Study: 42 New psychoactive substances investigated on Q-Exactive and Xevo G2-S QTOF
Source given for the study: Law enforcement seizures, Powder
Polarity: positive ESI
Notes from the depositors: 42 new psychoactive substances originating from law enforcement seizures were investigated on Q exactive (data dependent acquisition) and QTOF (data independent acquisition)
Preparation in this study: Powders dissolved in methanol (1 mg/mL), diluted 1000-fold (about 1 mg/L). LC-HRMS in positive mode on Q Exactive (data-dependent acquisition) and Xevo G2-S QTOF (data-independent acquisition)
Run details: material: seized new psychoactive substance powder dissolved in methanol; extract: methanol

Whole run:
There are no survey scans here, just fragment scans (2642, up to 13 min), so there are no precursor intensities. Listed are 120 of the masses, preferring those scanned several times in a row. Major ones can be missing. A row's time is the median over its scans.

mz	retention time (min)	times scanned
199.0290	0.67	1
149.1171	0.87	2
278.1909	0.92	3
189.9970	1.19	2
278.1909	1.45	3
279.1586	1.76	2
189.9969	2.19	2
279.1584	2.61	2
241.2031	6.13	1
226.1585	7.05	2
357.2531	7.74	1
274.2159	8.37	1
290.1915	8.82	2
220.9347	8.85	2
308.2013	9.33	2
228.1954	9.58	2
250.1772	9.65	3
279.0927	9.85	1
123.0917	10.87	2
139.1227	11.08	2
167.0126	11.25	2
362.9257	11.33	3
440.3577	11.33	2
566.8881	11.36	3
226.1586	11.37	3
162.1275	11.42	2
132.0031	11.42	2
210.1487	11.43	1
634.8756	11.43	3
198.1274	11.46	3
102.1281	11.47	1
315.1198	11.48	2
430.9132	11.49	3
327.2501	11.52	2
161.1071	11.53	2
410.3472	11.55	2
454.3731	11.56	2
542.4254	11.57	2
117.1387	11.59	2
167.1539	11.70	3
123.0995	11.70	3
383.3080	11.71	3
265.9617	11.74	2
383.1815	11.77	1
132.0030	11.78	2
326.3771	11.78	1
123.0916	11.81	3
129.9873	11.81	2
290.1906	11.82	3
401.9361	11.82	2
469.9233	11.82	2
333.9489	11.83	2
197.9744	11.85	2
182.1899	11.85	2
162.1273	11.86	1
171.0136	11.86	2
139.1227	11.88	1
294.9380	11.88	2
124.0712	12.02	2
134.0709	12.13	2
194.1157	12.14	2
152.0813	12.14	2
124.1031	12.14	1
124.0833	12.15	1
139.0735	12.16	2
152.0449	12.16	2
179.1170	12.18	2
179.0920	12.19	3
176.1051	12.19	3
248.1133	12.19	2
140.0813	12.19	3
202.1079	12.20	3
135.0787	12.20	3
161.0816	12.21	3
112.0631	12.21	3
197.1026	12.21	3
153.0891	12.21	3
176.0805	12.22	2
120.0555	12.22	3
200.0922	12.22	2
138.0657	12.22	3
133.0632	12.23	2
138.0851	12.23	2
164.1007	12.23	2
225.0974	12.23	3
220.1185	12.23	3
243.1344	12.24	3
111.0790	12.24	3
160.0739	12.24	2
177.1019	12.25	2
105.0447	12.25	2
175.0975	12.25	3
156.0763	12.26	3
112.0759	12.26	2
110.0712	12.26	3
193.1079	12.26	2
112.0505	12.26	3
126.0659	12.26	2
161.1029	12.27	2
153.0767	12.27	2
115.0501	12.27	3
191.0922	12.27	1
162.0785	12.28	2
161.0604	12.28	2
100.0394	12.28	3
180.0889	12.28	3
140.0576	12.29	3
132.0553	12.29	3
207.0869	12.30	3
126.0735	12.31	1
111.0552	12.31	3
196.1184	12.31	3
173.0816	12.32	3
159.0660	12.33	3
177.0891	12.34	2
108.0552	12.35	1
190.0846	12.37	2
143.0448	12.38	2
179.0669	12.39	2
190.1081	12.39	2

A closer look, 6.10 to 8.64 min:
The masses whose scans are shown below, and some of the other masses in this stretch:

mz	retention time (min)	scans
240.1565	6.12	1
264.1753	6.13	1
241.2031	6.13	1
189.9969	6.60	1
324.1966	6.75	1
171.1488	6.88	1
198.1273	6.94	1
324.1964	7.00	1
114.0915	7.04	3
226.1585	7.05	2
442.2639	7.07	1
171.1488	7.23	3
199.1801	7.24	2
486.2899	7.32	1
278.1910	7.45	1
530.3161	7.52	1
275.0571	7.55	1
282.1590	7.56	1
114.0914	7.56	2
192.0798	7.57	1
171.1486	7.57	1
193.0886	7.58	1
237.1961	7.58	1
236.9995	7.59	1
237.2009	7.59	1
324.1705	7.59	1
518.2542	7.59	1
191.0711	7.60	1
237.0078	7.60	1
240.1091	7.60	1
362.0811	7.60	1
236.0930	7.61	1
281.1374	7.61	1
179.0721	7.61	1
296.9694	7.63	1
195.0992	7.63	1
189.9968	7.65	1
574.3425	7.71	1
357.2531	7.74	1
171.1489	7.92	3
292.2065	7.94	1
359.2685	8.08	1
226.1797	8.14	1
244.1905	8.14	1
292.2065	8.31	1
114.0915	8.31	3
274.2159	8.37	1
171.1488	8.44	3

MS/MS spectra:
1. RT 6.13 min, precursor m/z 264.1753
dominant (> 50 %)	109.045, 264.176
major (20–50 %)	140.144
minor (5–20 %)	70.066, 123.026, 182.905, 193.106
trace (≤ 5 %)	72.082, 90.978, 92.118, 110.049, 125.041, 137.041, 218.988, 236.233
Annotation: Ion C16H23FNO+, likely [M+H]+ of C16H22FNO; structure open. Estimated probability 0.99. Likely class: Organooxygen compounds.
Ranked candidates for C16H22FNO [M+H]+:
1-(4-fluorophenyl)-2-pyrrolidin-1-ylhexan-1-one, CCCCC(C(=O)c1ccc(F)cc1)N1CCCC1 45%
something else 55%
Assigned peaks:
70.066 C4H8N+
72.082 C4H10N+
109.045 C7H6F+
123.026 C7H4FO+
125.041 C7H6FO+
137.041 C8H6FO+
140.144 C9H18N+
264.176 C16H23FNO+ precursor

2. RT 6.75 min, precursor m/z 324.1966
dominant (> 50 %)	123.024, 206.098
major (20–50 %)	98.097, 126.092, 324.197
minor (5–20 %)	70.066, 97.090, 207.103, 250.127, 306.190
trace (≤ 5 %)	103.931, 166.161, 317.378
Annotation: Formula C21H25NO2 ([M+H]+), rings plus double bonds: 10. No structure assigned.
Assigned peaks:
70.066 C4H8N+
98.097 C6H12N+
126.092 C7H12NO+
206.098 C15H12N+
324.197 C21H26NO2+ precursor

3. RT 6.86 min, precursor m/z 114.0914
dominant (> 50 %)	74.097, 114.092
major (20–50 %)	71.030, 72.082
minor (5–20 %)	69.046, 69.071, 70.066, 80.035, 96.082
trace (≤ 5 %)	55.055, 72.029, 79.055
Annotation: Ion C6H12NO+, likely [M+H]+ of C6H11NO; structure open. Estimated probability 0.96.
Ranked candidates for C6H11NO [M+H]+:
Caprolactam, OC1=NCCCCC1 38%
azepan-4-one, O=C1CCCNCC1 3%
2-Acetylpyrrolidine, CC(=O)C1CCCN1 3%
something else 56%
Assigned peaks:
55.055 C4H7+ loss of C2H5NO
69.071 C5H9+ loss of CH3NO
70.066 C4H8N+ loss of C2H4O
72.082 C4H10N+ loss of C2H2O
79.055 C6H7+ loss of H2O + NH3
96.082 C6H10N+ loss of H2O
114.092 C6H12NO+ precursor

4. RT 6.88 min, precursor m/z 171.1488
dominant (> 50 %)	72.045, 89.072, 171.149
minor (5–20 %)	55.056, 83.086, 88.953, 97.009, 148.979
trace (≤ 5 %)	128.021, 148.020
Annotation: Ion C9H19N2O+, likely [M+H]+ of C9H18N2O; structure open. Estimated probability 0.92.
Ranked candidates for C9H18N2O [M+H]+:
3-Cyclohexyl-1,1-dimethylurea, CN(C)C(=O)NC1CCCCC1 50%
something else 50%
Assigned peaks:
55.056 C4H7+
72.045 C3H6NO+ loss of C6H13N
83.086 C6H11+ loss of C3H8N2O
89.072 C3H9N2O+ loss of C6H10
171.149 C9H19N2O+ precursor

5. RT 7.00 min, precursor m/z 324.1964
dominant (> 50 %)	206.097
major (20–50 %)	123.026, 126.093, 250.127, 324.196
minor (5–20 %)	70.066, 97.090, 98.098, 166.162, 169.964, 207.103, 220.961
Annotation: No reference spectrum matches. No confident formula. Small ions: 126.093 C7H12NO+, 98.098 C6H12N+, 70.066 C4H8N+.

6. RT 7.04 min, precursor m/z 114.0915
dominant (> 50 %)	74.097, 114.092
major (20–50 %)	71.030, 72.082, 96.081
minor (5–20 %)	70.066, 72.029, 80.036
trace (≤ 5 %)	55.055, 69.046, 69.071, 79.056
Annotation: Ion C6H12NO+, likely [M+H]+ of C6H11NO; structure open. Estimated probability 0.97.
Ranked candidates for C6H11NO [M+H]+:
Caprolactam, OC1=NCCCCC1 39%
azepan-4-one, O=C1CCCNCC1 3%
2-Acetylpyrrolidine, CC(=O)C1CCCN1 3%
something else 55%
Assigned peaks:
55.055 C4H7+ loss of C2H5NO
69.071 C5H9+ loss of CH3NO
70.066 C4H8N+ loss of C2H4O
72.082 C4H10N+ loss of C2H2O
79.056 C6H7+ loss of H2O + NH3
96.081 C6H10N+ loss of H2O
114.092 C6H12NO+ precursor

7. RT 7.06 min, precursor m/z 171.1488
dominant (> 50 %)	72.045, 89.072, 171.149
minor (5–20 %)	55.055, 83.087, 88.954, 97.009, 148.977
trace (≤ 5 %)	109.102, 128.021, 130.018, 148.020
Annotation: Ion C9H19N2O+, likely [M+H]+ of C9H18N2O; structure open. Estimated probability 0.92.
Ranked candidates for C9H18N2O [M+H]+:
3-Cyclohexyl-1,1-dimethylurea, CN(C)C(=O)NC1CCCCC1 49%
something else 51%
Assigned peaks:
55.055 C4H7+
72.045 C3H6NO+ loss of C6H13N
83.087 C6H11+ loss of C3H8N2O
89.072 C3H9N2O+ loss of C6H10
109.102 C8H13+ loss of CH6N2O
171.149 C9H19N2O+ precursor

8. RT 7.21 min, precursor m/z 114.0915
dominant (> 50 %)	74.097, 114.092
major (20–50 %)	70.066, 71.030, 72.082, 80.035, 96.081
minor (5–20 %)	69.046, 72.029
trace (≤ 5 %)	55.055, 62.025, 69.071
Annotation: Ion C6H12NO+, likely [M+H]+ of C6H11NO; structure open. Estimated probability 0.98.
Ranked candidates for C6H11NO [M+H]+:
Caprolactam, OC1=NCCCCC1 39%
azepan-4-one, O=C1CCCNCC1 3%
2-Acetylpyrrolidine, CC(=O)C1CCCN1 3%
something else 55%
Assigned peaks:
55.055 C4H7+ loss of C2H5NO
69.071 C5H9+ loss of CH3NO
70.066 C4H8N+ loss of C2H4O
72.082 C4H10N+ loss of C2H2O
96.081 C6H10N+ loss of H2O
114.092 C6H12NO+ precursor

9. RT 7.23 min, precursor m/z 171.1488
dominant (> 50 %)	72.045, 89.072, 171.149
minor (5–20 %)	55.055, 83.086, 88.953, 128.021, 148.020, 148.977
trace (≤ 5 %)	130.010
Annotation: Ion C9H19N2O+, likely [M+H]+ of C9H18N2O; structure open. Estimated probability 0.92.
Ranked candidates for C9H18N2O [M+H]+:
3-Cyclohexyl-1,1-dimethylurea, CN(C)C(=O)NC1CCCCC1 49%
something else 51%
Assigned peaks:
55.055 C4H7+
72.045 C3H6NO+ loss of C6H13N
83.086 C6H11+ loss of C3H8N2O
89.072 C3H9N2O+ loss of C6H10
171.149 C9H19N2O+ precursor

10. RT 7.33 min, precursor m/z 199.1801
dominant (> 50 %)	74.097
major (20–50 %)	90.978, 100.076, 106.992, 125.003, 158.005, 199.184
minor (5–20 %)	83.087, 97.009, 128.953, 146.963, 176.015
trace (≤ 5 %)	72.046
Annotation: Ion C11H23N2O+, likely [M+H]+ of C11H22N2O; structure open. Estimated probability 0.91. Likely class: Organic carbonic acids and derivatives.
Ranked candidates for C11H22N2O [M+H]+:
3-cyclohexyl-1,1-diethylurea, CCN(CC)C(=O)NC1CCCCC1 36%
something else 64%
Assigned peaks:
72.046 C3H6NO+
74.097 C4H12N+
83.087 C6H11+
100.076 C5H10NO+ loss of C6H13N
199.184 C11H23N2O+ precursor

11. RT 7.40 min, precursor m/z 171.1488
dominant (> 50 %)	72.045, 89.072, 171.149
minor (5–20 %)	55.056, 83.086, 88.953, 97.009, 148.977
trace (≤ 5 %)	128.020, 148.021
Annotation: Ion C9H19N2O+, likely [M+H]+ of C9H18N2O; structure open. Estimated probability 0.91.
Ranked candidates for C9H18N2O [M+H]+:
3-Cyclohexyl-1,1-dimethylurea, CN(C)C(=O)NC1CCCCC1 49%
something else 51%
Assigned peaks:
55.056 C4H7+
72.045 C3H6NO+ loss of C6H13N
83.086 C6H11+ loss of C3H8N2O
89.072 C3H9N2O+ loss of C6H10
171.149 C9H19N2O+ precursor

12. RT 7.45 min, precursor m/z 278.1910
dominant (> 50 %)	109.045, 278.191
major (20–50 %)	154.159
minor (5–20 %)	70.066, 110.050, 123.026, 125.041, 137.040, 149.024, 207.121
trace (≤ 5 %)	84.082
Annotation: Likely 1-(4-fluorophenyl)-2-pyrrolidin-1-ylheptan-1-one, CCCCCC(C(=O)c1ccc(F)cc1)N1CCCC1 (C17H24FNO, [M+H]+). Estimated probability 0.72. Likely class: Organooxygen compounds.
Ranked candidates for C17H24FNO [M+H]+:
1-(4-fluorophenyl)-2-pyrrolidin-1-ylheptan-1-one, CCCCCC(C(=O)c1ccc(F)cc1)N1CCCC1 72%
something else 28%
Assigned peaks:
70.066 C4H8N+ pyrrolinium (proline/pyrrolidine immonium)
84.082 C5H10N+
109.045 C7H6F+ fluorobenzyl
123.026 C7H4FO+
125.041 C7H6FO+
154.159 C10H20N+
207.121 C13H16FO+ loss of C4H9N
278.191 C17H25FNO+ precursor

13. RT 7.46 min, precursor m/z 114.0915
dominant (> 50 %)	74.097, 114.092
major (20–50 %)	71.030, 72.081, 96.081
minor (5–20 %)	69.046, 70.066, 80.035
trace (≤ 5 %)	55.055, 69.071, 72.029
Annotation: Ion C6H12NO+, likely [M+H]+ of C6H11NO; structure open. Estimated probability 0.98.
Ranked candidates for C6H11NO [M+H]+:
Caprolactam, OC1=NCCCCC1 39%
azepan-4-one, O=C1CCCNCC1 3%
2-Acetylpyrrolidine, CC(=O)C1CCCN1 3%
something else 55%
Assigned peaks:
55.055 C4H7+ loss of C2H5NO
69.071 C5H9+ loss of CH3NO
70.066 C4H8N+ loss of C2H4O
72.081 C4H10N+ loss of C2H2O
96.081 C6H10N+ loss of H2O
114.092 C6H12NO+ precursor

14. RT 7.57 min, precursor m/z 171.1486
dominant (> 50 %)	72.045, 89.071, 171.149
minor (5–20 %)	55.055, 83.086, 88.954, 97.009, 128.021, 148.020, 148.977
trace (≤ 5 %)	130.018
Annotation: Ion C9H19N2O+, likely [M+H]+ of C9H18N2O; structure open. Estimated probability 0.91.
Ranked candidates for C9H18N2O [M+H]+:
3-Cyclohexyl-1,1-dimethylurea, CN(C)C(=O)NC1CCCCC1 49%
something else 51%
Assigned peaks:
55.055 C4H7+
72.045 C3H6NO+ loss of C6H13N
83.086 C6H11+ loss of C3H8N2O
89.071 C3H9N2O+ loss of C6H10
171.149 C9H19N2O+ precursor

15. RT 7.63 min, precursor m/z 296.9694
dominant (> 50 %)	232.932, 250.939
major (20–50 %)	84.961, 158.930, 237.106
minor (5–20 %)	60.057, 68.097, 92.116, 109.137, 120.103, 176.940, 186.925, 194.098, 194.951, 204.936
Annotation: Likely inorganic or metal-containing ion. Estimated probability 0.80.

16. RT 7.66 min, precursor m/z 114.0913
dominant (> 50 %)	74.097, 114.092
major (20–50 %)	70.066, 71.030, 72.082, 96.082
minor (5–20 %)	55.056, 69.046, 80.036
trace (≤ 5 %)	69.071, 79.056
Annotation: Ion C6H12NO+, likely [M+H]+ of C6H11NO; structure open. Estimated probability 0.97.
Ranked candidates for C6H11NO [M+H]+:
Caprolactam, OC1=NCCCCC1 39%
azepan-4-one, O=C1CCCNCC1 3%
2-Acetylpyrrolidine, CC(=O)C1CCCN1 3%
something else 55%
Assigned peaks:
55.056 C4H7+ loss of C2H5NO
69.071 C5H9+ loss of CH3NO
70.066 C4H8N+ loss of C2H4O
72.082 C4H10N+ loss of C2H2O
79.056 C6H7+ loss of H2O + NH3
96.082 C6H10N+ loss of H2O
114.092 C6H12NO+ precursor

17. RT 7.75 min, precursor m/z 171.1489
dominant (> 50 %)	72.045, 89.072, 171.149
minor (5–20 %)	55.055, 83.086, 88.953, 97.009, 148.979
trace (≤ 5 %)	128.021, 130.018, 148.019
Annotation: Ion C9H19N2O+, likely [M+H]+ of C9H18N2O; structure open. Estimated probability 0.92.
Ranked candidates for C9H18N2O [M+H]+:
3-Cyclohexyl-1,1-dimethylurea, CN(C)C(=O)NC1CCCCC1 49%
something else 51%
Assigned peaks:
55.055 C4H7+
72.045 C3H6NO+ loss of C6H13N
83.086 C6H11+ loss of C3H8N2O
89.072 C3H9N2O+ loss of C6H10
171.149 C9H19N2O+ precursor

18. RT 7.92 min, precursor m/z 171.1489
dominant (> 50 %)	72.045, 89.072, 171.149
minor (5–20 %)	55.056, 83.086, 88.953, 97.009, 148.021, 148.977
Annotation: Ion C9H19N2O+, likely [M+H]+ of C9H18N2O; structure open. Estimated probability 0.91.
Ranked candidates for C9H18N2O [M+H]+:
3-Cyclohexyl-1,1-dimethylurea, CN(C)C(=O)NC1CCCCC1 49%
something else 51%
Assigned peaks:
55.056 C4H7+
72.045 C3H6NO+ loss of C6H13N
83.086 C6H11+ loss of C3H8N2O
89.072 C3H9N2O+ loss of C6H10
171.149 C9H19N2O+ precursor

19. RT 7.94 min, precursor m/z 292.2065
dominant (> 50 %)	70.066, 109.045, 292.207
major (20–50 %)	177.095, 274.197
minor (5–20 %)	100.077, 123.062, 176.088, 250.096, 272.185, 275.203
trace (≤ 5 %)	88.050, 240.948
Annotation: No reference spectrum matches. No confident formula. Precursor loses H2O to 274.197. Small ions: 100.077 C5H10NO+, 70.066 C4H8N+. Possible markers: 70.066 (proline immonium).

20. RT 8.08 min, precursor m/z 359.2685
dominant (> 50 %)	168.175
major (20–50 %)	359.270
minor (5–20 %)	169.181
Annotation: Best ion formula, uncertain: C22H35N2O2+. Estimated probability 0.66.
Assigned peaks:
168.175 C11H22N+
359.270 C22H35N2O2+ precursor

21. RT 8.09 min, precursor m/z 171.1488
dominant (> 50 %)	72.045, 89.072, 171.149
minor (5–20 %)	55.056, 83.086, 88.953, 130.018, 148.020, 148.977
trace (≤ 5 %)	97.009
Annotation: Ion C9H19N2O+, likely [M+H]+ of C9H18N2O; structure open. Estimated probability 0.92.
Ranked candidates for C9H18N2O [M+H]+:
3-Cyclohexyl-1,1-dimethylurea, CN(C)C(=O)NC1CCCCC1 49%
something else 51%
Assigned peaks:
55.056 C4H7+
72.045 C3H6NO+ loss of C6H13N
83.086 C6H11+ loss of C3H8N2O
89.072 C3H9N2O+ loss of C6H10
171.149 C9H19N2O+ precursor

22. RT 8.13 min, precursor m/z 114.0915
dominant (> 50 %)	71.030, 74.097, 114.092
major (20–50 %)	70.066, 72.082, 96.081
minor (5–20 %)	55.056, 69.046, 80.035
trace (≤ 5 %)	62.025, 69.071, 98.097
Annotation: Ion C6H12NO+, likely [M+H]+ of C6H11NO; structure open. Estimated probability 0.98.
Ranked candidates for C6H11NO [M+H]+:
Caprolactam, OC1=NCCCCC1 39%
azepan-4-one, O=C1CCCNCC1 3%
2-Acetylpyrrolidine, CC(=O)C1CCCN1 3%
something else 55%
Assigned peaks:
55.056 C4H7+ loss of C2H5NO
69.071 C5H9+ loss of CH3NO
70.066 C4H8N+ loss of C2H4O
72.082 C4H10N+ loss of C2H2O
96.081 C6H10N+ loss of H2O
114.092 C6H12NO+ precursor

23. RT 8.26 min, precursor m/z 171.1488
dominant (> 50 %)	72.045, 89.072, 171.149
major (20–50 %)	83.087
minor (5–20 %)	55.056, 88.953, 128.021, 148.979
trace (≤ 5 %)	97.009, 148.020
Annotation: Ion C9H19N2O+, likely [M+H]+ of C9H18N2O; structure open. Estimated probability 0.92.
Ranked candidates for C9H18N2O [M+H]+:
3-Cyclohexyl-1,1-dimethylurea, CN(C)C(=O)NC1CCCCC1 50%
something else 50%
Assigned peaks:
55.056 C4H7+
72.045 C3H6NO+ loss of C6H13N
83.087 C6H11+ loss of C3H8N2O
89.072 C3H9N2O+ loss of C6H10
171.149 C9H19N2O+ precursor

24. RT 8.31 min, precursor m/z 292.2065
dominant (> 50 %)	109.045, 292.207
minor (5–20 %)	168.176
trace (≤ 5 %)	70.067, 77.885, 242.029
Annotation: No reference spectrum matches. No confident formula. Small ions: 168.176 C11H22N+, 70.067 C4H8N+.

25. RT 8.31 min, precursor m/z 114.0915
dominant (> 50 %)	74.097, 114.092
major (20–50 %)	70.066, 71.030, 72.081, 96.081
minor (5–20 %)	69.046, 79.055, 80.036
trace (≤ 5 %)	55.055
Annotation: Ion C6H12NO+, likely [M+H]+ of C6H11NO; structure open. Estimated probability 0.97.
Ranked candidates for C6H11NO [M+H]+:
Caprolactam, OC1=NCCCCC1 39%
azepan-4-one, O=C1CCCNCC1 3%
2-Acetylpyrrolidine, CC(=O)C1CCCN1 3%
something else 55%
Assigned peaks:
55.055 C4H7+ loss of C2H5NO
70.066 C4H8N+ loss of C2H4O
72.081 C4H10N+ loss of C2H2O
79.055 C6H7+ loss of H2O + NH3
96.081 C6H10N+ loss of H2O
114.092 C6H12NO+ precursor

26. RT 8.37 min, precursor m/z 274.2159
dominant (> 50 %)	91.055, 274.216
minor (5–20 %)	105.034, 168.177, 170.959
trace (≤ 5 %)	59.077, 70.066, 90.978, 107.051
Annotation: The ion is C18H28NO+. Estimated probability 0.97.
Assigned peaks:
70.066 C4H8N+
91.055 C7H7+
105.034 C7H5O+
107.051 C7H7O+
274.216 C18H28NO+ precursor

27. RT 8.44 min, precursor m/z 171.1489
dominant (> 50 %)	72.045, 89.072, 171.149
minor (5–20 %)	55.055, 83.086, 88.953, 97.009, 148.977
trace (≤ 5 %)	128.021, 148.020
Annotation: Ion C9H19N2O+, likely [M+H]+ of C9H18N2O; structure open. Estimated probability 0.92.
Ranked candidates for C9H18N2O [M+H]+:
3-Cyclohexyl-1,1-dimethylurea, CN(C)C(=O)NC1CCCCC1 50%
something else 50%
Assigned peaks:
55.055 C4H7+
72.045 C3H6NO+ loss of C6H13N
83.086 C6H11+ loss of C3H8N2O
89.072 C3H9N2O+ loss of C6H10
171.149 C9H19N2O+ precursor

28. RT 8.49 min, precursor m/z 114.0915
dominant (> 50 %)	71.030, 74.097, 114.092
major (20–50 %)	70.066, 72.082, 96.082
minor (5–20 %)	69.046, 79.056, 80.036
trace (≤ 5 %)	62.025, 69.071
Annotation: Ion C6H12NO+, likely [M+H]+ of C6H11NO; structure open. Estimated probability 0.97.
Ranked candidates for C6H11NO [M+H]+:
Caprolactam, OC1=NCCCCC1 39%
azepan-4-one, O=C1CCCNCC1 3%
2-Acetylpyrrolidine, CC(=O)C1CCCN1 3%
something else 55%
Assigned peaks:
69.071 C5H9+ loss of CH3NO
70.066 C4H8N+ loss of C2H4O
72.082 C4H10N+ loss of C2H2O
79.056 C6H7+ loss of H2O + NH3
96.082 C6H10N+ loss of H2O
114.092 C6H12NO+ precursor

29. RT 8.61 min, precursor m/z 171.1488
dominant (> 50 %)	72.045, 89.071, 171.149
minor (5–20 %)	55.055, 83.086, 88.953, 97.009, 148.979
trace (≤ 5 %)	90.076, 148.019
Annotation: Ion C9H19N2O+, likely [M+H]+ of C9H18N2O; structure open. Estimated probability 0.92.
Ranked candidates for C9H18N2O [M+H]+:
3-Cyclohexyl-1,1-dimethylurea, CN(C)C(=O)NC1CCCCC1 50%
something else 50%
Assigned peaks:
55.055 C4H7+
72.045 C3H6NO+ loss of C6H13N
83.086 C6H11+ loss of C3H8N2O
89.071 C3H9N2O+ loss of C6H10
171.149 C9H19N2O+ precursor

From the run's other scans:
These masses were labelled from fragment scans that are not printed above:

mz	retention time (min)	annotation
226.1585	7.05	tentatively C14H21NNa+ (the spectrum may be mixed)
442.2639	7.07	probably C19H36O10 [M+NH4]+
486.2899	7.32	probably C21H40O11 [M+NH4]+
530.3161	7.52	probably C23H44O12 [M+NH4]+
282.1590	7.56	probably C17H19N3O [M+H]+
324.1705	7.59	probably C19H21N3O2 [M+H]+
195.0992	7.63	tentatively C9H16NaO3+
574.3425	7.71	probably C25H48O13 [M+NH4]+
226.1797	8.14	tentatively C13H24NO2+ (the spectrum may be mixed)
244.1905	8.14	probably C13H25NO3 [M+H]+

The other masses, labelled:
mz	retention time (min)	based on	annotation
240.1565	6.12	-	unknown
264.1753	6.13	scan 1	probably C16H22FNO [M+H]+
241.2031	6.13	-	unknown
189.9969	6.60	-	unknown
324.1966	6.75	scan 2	probably C21H25NO2 [M+H]+
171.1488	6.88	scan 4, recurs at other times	probably C9H18N2O [M+H]+ (perhaps background, or a peak's tail)
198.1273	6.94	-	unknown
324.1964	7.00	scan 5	unknown
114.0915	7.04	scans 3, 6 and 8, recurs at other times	probably C6H11NO [M+H]+ (perhaps background, or a peak's tail)
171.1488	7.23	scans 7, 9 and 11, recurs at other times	probably C9H18N2O [M+H]+ (perhaps background, or a peak's tail)
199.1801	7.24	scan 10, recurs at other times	probably C11H22N2O [M+H]+ (perhaps background, or a peak's tail)
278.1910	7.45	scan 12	likely 1-(4-fluorophenyl)-2-pyrrolidin-1-ylheptan-1-one, C17H24FNO [M+H]+
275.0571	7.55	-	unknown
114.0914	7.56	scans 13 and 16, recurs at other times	probably C6H11NO [M+H]+ (perhaps background, or a peak's tail)
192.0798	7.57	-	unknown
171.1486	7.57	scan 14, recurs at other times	probably C9H18N2O [M+H]+ (perhaps background, or a peak's tail)
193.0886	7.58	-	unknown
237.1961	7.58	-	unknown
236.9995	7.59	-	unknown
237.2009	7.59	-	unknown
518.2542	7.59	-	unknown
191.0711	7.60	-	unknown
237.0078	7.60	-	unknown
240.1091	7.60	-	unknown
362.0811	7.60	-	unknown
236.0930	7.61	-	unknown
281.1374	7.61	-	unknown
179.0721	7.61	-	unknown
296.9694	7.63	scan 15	probably an inorganic or metal-containing ion
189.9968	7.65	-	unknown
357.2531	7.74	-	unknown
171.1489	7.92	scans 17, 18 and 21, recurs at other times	probably C9H18N2O [M+H]+ (perhaps background, or a peak's tail)
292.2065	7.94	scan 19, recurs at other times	unknown (perhaps background, or a peak's tail)
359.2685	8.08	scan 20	tentatively C22H35N2O2+
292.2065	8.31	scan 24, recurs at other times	unknown (perhaps background, or a peak's tail)
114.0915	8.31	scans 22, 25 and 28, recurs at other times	probably C6H11NO [M+H]+ (perhaps background, or a peak's tail)
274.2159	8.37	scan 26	C18H28NO+
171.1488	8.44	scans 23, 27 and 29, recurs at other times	probably C9H18N2O [M+H]+ (perhaps background, or a peak's tail)